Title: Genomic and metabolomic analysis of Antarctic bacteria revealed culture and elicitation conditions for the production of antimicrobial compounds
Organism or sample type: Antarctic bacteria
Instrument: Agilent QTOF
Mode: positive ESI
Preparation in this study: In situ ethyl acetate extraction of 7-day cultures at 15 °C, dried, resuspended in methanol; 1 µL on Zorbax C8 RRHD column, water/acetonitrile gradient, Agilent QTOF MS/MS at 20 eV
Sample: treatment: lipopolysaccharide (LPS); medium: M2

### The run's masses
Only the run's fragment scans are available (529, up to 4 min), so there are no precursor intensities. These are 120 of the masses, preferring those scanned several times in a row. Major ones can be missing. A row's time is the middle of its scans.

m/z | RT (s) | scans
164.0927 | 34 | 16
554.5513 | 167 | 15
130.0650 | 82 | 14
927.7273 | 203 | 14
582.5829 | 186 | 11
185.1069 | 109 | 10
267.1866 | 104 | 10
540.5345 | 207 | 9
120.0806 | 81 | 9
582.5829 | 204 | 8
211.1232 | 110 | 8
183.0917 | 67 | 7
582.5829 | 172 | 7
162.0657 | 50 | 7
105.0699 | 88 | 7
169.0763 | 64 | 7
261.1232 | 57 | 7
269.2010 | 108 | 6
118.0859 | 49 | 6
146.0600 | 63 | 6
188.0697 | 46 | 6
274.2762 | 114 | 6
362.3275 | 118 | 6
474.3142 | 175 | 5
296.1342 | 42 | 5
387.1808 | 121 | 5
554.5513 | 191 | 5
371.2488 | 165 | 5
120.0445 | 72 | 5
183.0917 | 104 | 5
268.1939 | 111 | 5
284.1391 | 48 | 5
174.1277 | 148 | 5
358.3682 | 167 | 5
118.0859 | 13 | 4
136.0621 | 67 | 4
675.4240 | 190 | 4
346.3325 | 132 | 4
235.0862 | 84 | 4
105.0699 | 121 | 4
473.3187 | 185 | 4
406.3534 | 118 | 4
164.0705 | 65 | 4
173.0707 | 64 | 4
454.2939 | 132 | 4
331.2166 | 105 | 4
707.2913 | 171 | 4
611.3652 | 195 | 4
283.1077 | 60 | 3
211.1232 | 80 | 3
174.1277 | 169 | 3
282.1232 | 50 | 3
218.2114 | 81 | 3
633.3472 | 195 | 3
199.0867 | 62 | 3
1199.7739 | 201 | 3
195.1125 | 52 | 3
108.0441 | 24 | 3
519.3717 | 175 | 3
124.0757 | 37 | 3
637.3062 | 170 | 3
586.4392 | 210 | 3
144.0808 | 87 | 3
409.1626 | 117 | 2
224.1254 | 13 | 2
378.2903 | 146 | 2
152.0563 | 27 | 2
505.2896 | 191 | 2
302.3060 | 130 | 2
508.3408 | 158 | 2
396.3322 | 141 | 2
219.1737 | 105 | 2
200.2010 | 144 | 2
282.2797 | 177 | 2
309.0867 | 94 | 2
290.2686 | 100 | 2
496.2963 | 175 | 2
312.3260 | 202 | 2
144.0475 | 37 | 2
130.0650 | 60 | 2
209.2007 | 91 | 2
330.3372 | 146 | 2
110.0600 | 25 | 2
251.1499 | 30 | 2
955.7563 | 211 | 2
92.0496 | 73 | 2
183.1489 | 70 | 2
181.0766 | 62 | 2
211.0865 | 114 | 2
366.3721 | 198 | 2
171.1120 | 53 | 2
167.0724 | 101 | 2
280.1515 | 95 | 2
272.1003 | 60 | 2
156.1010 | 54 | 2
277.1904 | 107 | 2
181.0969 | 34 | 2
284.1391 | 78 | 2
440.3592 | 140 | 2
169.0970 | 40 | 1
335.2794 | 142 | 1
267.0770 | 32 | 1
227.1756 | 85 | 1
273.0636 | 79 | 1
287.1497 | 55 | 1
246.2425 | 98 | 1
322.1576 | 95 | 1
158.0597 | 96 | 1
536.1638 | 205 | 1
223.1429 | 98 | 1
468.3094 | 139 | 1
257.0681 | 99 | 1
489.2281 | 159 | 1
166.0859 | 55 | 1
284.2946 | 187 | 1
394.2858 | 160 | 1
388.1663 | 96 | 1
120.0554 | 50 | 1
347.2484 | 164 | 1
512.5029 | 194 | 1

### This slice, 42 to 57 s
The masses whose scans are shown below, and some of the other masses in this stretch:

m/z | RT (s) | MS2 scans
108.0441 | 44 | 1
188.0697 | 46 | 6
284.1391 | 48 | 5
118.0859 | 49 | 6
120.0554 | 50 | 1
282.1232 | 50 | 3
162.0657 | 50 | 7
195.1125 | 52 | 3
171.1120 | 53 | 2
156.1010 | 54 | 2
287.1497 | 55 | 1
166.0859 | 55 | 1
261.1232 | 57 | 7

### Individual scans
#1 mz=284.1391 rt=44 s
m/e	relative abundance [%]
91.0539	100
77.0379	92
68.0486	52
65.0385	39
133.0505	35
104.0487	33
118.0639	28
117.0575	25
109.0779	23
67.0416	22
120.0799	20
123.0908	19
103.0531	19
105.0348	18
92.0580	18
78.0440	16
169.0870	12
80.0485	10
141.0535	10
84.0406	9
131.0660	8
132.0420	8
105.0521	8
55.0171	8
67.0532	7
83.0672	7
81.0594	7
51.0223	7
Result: Likely formula C16H17N3O2 ([M+H]+, ion C16H18N3O2+). (p = 0.78).
Assigned peaks: 123.0908: C7H11N2+; 120.0799: C8H10N+; 118.0639: C8H8N+; 105.0348: C7H5O+; 104.0487: C7H6N+; 103.0531: C8H7+; 91.0539: C7H7+; 80.0485: C5H6N+; 77.0379: C6H5+; 68.0486: C4H6N+; 67.0532: C5H7+; 65.0385: C5H5+; 55.0171: C3H3O+; 51.0223: C4H3+

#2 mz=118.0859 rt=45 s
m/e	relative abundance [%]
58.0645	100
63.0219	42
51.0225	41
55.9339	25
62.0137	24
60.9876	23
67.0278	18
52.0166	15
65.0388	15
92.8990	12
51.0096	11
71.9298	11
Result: Ion formula C5H12NO2+; adduct and structure open. (p = 0.98). Likely class: Carboxylic acids and derivatives. This scan alone may not settle the call.
Assigned peaks: 65.0388: C5H5+; 58.0645: C3H8N+; 52.0166: C3H2N+; 51.0225: C4H3+

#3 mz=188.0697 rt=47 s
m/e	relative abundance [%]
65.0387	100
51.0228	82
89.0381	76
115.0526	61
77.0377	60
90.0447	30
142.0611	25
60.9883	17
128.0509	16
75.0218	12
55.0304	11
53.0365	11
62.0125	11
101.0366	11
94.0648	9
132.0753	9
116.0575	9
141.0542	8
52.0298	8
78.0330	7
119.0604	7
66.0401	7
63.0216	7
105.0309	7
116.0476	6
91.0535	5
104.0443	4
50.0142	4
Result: Ion formula C11H10NO2+; adduct and structure open. (p = 1.00).
Assigned peaks: 116.0476: C8H6N+; 115.0526: C9H7+; 101.0366: C8H5+; 91.0535: C7H7+; 89.0381: C7H5+; 78.0330: C5H4N+; 77.0377: C6H5+; 65.0387: C5H5+; 63.0216: C5H3+; 51.0228: C4H3+

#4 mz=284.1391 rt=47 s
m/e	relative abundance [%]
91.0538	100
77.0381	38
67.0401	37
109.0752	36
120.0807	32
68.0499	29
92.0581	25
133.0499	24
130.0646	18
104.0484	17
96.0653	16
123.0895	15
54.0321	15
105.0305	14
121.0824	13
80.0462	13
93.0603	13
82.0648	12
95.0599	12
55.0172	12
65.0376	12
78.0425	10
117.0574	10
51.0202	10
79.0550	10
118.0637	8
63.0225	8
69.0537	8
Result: Likely formula C16H17N3O2 ([M+H]+, ion C16H18N3O2+). (p = 0.77).
Assigned peaks: 130.0646: C9H8N+; 120.0807: C8H10N+; 118.0637: C8H8N+; 109.0752: C6H9N2+; 104.0484: C7H6N+; 95.0599: C5H7N2+; 91.0538: C7H7+; 82.0648: C5H8N+; 79.0550: C6H7+; 77.0381: C6H5+; 68.0499: C4H6N+; 65.0376: C5H5+; 63.0225: C5H3+; 55.0172: C3H3O+; 54.0321: C3H4N+

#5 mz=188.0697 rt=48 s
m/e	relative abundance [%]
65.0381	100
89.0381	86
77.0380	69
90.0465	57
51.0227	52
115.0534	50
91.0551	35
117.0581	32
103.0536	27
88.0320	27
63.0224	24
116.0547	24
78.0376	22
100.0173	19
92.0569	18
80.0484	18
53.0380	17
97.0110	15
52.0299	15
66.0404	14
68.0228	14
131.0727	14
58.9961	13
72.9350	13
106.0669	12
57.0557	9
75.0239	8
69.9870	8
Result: Ion formula C11H10NO2+; adduct and structure open. (p = 1.00).
Assigned peaks: 115.0534: C9H7+; 103.0536: C8H7+; 91.0551: C7H7+; 89.0381: C7H5+; 80.0484: C5H6N+; 77.0380: C6H5+; 65.0381: C5H5+; 63.0224: C5H3+; 53.0380: C4H5+; 51.0227: C4H3+

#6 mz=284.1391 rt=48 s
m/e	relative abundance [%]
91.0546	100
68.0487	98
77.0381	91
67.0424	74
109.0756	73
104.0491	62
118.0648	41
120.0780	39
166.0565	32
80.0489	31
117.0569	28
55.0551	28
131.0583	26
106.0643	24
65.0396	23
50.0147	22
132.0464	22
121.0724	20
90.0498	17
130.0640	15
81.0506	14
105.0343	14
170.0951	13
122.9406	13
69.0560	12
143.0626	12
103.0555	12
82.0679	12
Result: Likely formula C16H17N3O2 ([M+H]+, ion C16H18N3O2+). (p = 0.77).
Assigned peaks: 170.0951: C12H12N+; 130.0640: C9H8N+; 118.0648: C8H8N+; 109.0756: C6H9N2+; 106.0643: C7H8N+; 105.0343: C7H5O+; 104.0491: C7H6N+; 103.0555: C8H7+; 91.0546: C7H7+; 80.0489: C5H6N+; 77.0381: C6H5+; 68.0487: C4H6N+; 65.0396: C5H5+; 55.0551: C4H7+

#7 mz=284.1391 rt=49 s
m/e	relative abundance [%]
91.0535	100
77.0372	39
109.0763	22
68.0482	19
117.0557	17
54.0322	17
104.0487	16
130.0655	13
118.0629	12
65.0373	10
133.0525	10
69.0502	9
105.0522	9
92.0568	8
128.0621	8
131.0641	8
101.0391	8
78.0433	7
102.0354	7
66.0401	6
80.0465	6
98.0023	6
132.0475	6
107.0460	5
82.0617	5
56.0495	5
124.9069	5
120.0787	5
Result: Likely formula C16H17N3O2 ([M+H]+, ion C16H18N3O2+). (p = 0.78).
Assigned peaks: 130.0655: C9H8N+; 109.0763: C6H9N2+; 104.0487: C7H6N+; 101.0391: C8H5+; 91.0535: C7H7+; 77.0372: C6H5+; 68.0482: C4H6N+; 65.0373: C5H5+; 56.0495: C3H6N+; 54.0322: C3H4N+

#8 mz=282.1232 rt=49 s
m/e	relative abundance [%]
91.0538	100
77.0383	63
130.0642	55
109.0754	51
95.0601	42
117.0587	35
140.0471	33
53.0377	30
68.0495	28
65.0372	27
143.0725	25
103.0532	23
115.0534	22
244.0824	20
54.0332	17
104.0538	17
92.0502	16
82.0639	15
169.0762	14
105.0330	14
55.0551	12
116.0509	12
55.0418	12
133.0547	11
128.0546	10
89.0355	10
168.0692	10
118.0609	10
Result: Likely formula C16H15N3O2 ([M+H]+, ion C16H16N3O2+). (p = 0.83).
Assigned peaks: 169.0762: C11H9N2+; 130.0642: C9H8N+; 115.0534: C9H7+; 109.0754: C6H9N2+; 105.0330: C7H5O+; 103.0532: C8H7+; 95.0601: C5H7N2+; 92.0502: C6H6N+; 91.0538: C7H7+; 89.0355: C2H5N2O2+; 82.0639: C5H8N+; 77.0383: C6H5+; 68.0495: C4H6N+; 65.0372: C5H5+; 55.0551: C4H7+; 54.0332: C3H4N+; 53.0377: C4H5+

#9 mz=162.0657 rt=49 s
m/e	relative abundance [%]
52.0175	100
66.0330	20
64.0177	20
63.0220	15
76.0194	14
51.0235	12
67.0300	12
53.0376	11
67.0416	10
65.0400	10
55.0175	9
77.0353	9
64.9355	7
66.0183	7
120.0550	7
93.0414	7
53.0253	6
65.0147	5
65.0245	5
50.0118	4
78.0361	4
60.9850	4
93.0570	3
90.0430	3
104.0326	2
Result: Likely formula C8H7N3O ([M+H]+, ion C8H8N3O+). (p = 0.94).
Assigned peaks: 120.0550: C6H6N3+; 67.0300: C3H3N2+; 66.0330: C4H4N+; 65.0147: C3HN2+; 64.0177: C4H2N+; 63.0220: C5H3+; 55.0175: C3H3O+; 53.0376: C4H5+; 52.0175: C3H2N+; 51.0235: C4H3+

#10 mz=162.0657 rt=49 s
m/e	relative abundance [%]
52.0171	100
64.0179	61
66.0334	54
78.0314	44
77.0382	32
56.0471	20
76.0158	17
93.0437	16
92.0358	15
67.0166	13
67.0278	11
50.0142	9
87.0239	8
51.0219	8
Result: Best ion formula, uncertain: C8H8N3O+. (p = 0.63).
Assigned peaks: 93.0437: C5H5N2+; 77.0382: C6H5+; 67.0278: C3H3N2+; 67.0166: C4H3O+; 66.0334: C4H4N+; 64.0179: C4H2N+; 52.0171: C3H2N+; 51.0219: C4H3+

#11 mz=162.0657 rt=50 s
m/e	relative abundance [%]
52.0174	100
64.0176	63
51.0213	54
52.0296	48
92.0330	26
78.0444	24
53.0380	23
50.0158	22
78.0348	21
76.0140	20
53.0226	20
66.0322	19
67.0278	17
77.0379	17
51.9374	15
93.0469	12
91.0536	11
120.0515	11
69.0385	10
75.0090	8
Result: Best ion formula, uncertain: C8H8N3O+. (p = 0.63).
Assigned peaks: 91.0536: C7H7+; 78.0348: C5H4N+; 77.0379: C6H5+; 67.0278: C3H3N2+; 66.0322: C4H4N+; 64.0176: C4H2N+; 53.0380: C4H5+; 52.0174: C3H2N+; 51.0213: C4H3+

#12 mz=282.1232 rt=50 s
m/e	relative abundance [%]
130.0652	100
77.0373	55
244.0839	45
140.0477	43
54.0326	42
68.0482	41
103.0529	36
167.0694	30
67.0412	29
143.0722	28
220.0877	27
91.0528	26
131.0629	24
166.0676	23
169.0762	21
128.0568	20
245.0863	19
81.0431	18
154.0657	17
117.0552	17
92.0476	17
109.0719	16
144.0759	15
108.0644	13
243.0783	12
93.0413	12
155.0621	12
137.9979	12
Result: Best ion formula, uncertain: C16H16N3O2+. This scan alone may not settle the call. (p = 0.73).
Assigned peaks: 169.0762: C11H9N2+; 154.0657: C11H8N+; 144.0759: C5H10N3O2+; 140.0477: C10H6N+; 130.0652: C9H8N+; 103.0529: C8H7+; 92.0476: C6H6N+; 91.0528: C7H7+; 81.0431: C4H5N2+; 77.0373: C6H5+; 68.0482: C4H6N+; 54.0326: C3H4N+

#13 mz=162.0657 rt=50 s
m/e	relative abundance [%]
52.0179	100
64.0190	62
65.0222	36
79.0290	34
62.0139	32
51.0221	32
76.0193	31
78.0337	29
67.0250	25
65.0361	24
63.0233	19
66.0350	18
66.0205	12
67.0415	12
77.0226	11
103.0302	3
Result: Likely formula C8H7N3O ([M+H]+, ion C8H8N3O+). This scan alone may not settle the call. (p = 0.90).
Assigned peaks: 79.0290: C4H3N2+; 78.0337: C5H4N+; 66.0350: C4H4N+; 64.0190: C4H2N+; 63.0233: C5H3+; 52.0179: C3H2N+; 51.0221: C4H3+

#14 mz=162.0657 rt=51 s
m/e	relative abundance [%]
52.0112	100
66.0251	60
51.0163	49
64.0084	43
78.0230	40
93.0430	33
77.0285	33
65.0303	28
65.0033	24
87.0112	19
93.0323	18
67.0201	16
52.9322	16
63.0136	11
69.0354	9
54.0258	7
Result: Best ion formula, uncertain: C8H8N3O+. This scan alone may not settle the call. Much of the strong signal is not assigned to this ion.

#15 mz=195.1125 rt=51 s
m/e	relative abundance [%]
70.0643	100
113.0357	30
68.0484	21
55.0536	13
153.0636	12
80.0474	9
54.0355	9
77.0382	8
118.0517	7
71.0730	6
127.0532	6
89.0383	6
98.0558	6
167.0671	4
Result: Likely formula C10H14N2O2 ([M+H]+, ion C10H15N2O2+). (p = 0.71).
Assigned peaks: 113.0357: C4H5N2O2+; 89.0383: C7H5+; 77.0382: C6H5+; 70.0643: C4H8N+; 68.0484: C4H6N+; 55.0536: C4H7+
Chance of each structure for C10H14N2O2 [M+H]+: O=C1C2CCCN2C(=O)C2CCCN12 (0.46); other (0.54)

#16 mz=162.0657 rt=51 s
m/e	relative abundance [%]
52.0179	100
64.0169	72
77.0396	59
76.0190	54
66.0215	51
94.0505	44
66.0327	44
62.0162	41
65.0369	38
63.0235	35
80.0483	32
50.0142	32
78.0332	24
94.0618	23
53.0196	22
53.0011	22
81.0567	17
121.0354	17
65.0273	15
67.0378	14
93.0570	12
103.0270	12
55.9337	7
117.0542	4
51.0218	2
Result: Likely formula C8H7N3O ([M+H]+, ion C8H8N3O+). (p = 0.90).
Assigned peaks: 80.0483: C5H6N+; 78.0332: C5H4N+; 77.0396: C6H5+; 66.0327: C4H4N+; 65.0369: C5H5+; 64.0169: C4H2N+; 63.0235: C5H3+; 53.0011: C3HO+; 52.0179: C3H2N+

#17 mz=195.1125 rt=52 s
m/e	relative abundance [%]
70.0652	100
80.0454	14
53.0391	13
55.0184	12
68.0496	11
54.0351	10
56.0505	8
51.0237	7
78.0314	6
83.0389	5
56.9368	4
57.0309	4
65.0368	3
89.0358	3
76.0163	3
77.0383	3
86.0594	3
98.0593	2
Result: Tentatively O=C1C2CCCN2C(=O)C2CCCN12 or a related isomer (C10H14N2O2, [M+H]+). (p = 0.60).
Assigned peaks: 70.0652: C4H8N+; 68.0496: C4H6N+; 56.0505: C3H6N+; 55.0184: C3H3O+; 54.0351: C3H4N+; 53.0391: C4H5+; 51.0237: C4H3+

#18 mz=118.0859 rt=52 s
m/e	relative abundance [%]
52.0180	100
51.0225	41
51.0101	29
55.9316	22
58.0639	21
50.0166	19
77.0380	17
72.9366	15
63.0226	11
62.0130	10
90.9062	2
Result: Ion formula C5H12NO2+; adduct and structure open. (p = 1.00). Likely class: Carboxylic acids and derivatives.
Assigned peaks: 58.0639: C3H8N+; 52.0180: C3H2N+; 51.0225: C4H3+

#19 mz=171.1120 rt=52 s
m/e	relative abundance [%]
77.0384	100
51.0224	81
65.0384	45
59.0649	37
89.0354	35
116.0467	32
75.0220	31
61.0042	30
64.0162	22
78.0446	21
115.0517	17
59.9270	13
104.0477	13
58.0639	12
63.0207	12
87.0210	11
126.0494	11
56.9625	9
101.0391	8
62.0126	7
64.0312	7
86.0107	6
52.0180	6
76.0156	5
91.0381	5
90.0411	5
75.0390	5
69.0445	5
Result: Likely formula C8H14N2O2 ([M+H]+, ion C8H15N2O2+). (p = 0.84).
Assigned peaks: 104.0477: C7H6N+; 89.0354: C2H5N2O2+; 77.0384: C6H5+; 69.0445: C3H5N2+; 65.0384: C5H5+; 58.0639: C3H8N+; 52.0180: C3H2N+; 51.0224: C4H3+

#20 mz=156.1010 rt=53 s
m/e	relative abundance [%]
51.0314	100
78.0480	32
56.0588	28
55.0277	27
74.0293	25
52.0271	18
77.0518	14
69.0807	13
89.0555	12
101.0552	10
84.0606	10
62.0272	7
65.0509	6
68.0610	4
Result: Best ion formula, uncertain: C8H14NO2+. This scan alone may not settle the call. Much of the strong signal is not assigned to this ion.

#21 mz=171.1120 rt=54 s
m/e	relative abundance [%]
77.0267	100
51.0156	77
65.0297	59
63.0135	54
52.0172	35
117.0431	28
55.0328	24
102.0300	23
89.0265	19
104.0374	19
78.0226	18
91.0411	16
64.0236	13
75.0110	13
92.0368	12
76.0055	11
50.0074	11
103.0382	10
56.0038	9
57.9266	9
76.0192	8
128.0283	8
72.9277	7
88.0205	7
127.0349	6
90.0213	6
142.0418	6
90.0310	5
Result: Best ion formula, uncertain: C8H15N2O2+. This scan alone may not settle the call. Much of the strong signal is not assigned to this ion.

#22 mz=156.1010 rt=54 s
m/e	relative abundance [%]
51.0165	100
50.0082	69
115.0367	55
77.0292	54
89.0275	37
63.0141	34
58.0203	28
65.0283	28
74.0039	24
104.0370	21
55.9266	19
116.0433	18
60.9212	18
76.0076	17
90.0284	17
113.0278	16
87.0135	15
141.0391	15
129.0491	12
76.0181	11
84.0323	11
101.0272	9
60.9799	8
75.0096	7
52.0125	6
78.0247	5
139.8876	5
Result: Best ion formula, uncertain: C8H14NO2+. This scan alone may not settle the call. Much of the strong signal is not assigned to this ion.

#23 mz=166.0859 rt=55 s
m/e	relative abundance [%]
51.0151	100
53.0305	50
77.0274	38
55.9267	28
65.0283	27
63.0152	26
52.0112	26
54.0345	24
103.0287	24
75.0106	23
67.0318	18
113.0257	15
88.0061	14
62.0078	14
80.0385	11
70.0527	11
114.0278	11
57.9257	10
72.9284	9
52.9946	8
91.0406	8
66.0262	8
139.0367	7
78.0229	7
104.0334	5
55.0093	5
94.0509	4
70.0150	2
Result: Best ion formula, uncertain: C9H12NO2+. Much of the strong signal is not assigned to this ion.

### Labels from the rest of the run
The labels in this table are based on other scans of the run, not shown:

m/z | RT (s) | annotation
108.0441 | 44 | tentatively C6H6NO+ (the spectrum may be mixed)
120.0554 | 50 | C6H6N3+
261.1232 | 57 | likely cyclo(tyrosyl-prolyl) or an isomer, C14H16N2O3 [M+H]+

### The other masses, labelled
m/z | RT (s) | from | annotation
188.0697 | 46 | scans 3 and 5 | C11H10NO2+
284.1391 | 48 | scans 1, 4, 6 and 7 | probably C16H17N3O2 [M+H]+
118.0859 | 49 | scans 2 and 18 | probably C5H12NO2+
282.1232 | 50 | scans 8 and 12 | probably C16H15N3O2 [M+H]+
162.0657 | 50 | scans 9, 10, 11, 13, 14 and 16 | probably C8H7N3O [M+H]+
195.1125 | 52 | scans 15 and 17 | tentatively O=C1C2CCCN2C(=O)C2CCCN12 or an isomer, C10H14N2O2 [M+H]+
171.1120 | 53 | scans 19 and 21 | probably C8H14N2O2 [M+H]+
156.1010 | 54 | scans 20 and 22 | tentatively C8H14NO2+ (the spectrum may be mixed)
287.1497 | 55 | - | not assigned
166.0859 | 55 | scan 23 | tentatively C9H12NO2+ (the spectrum may be mixed)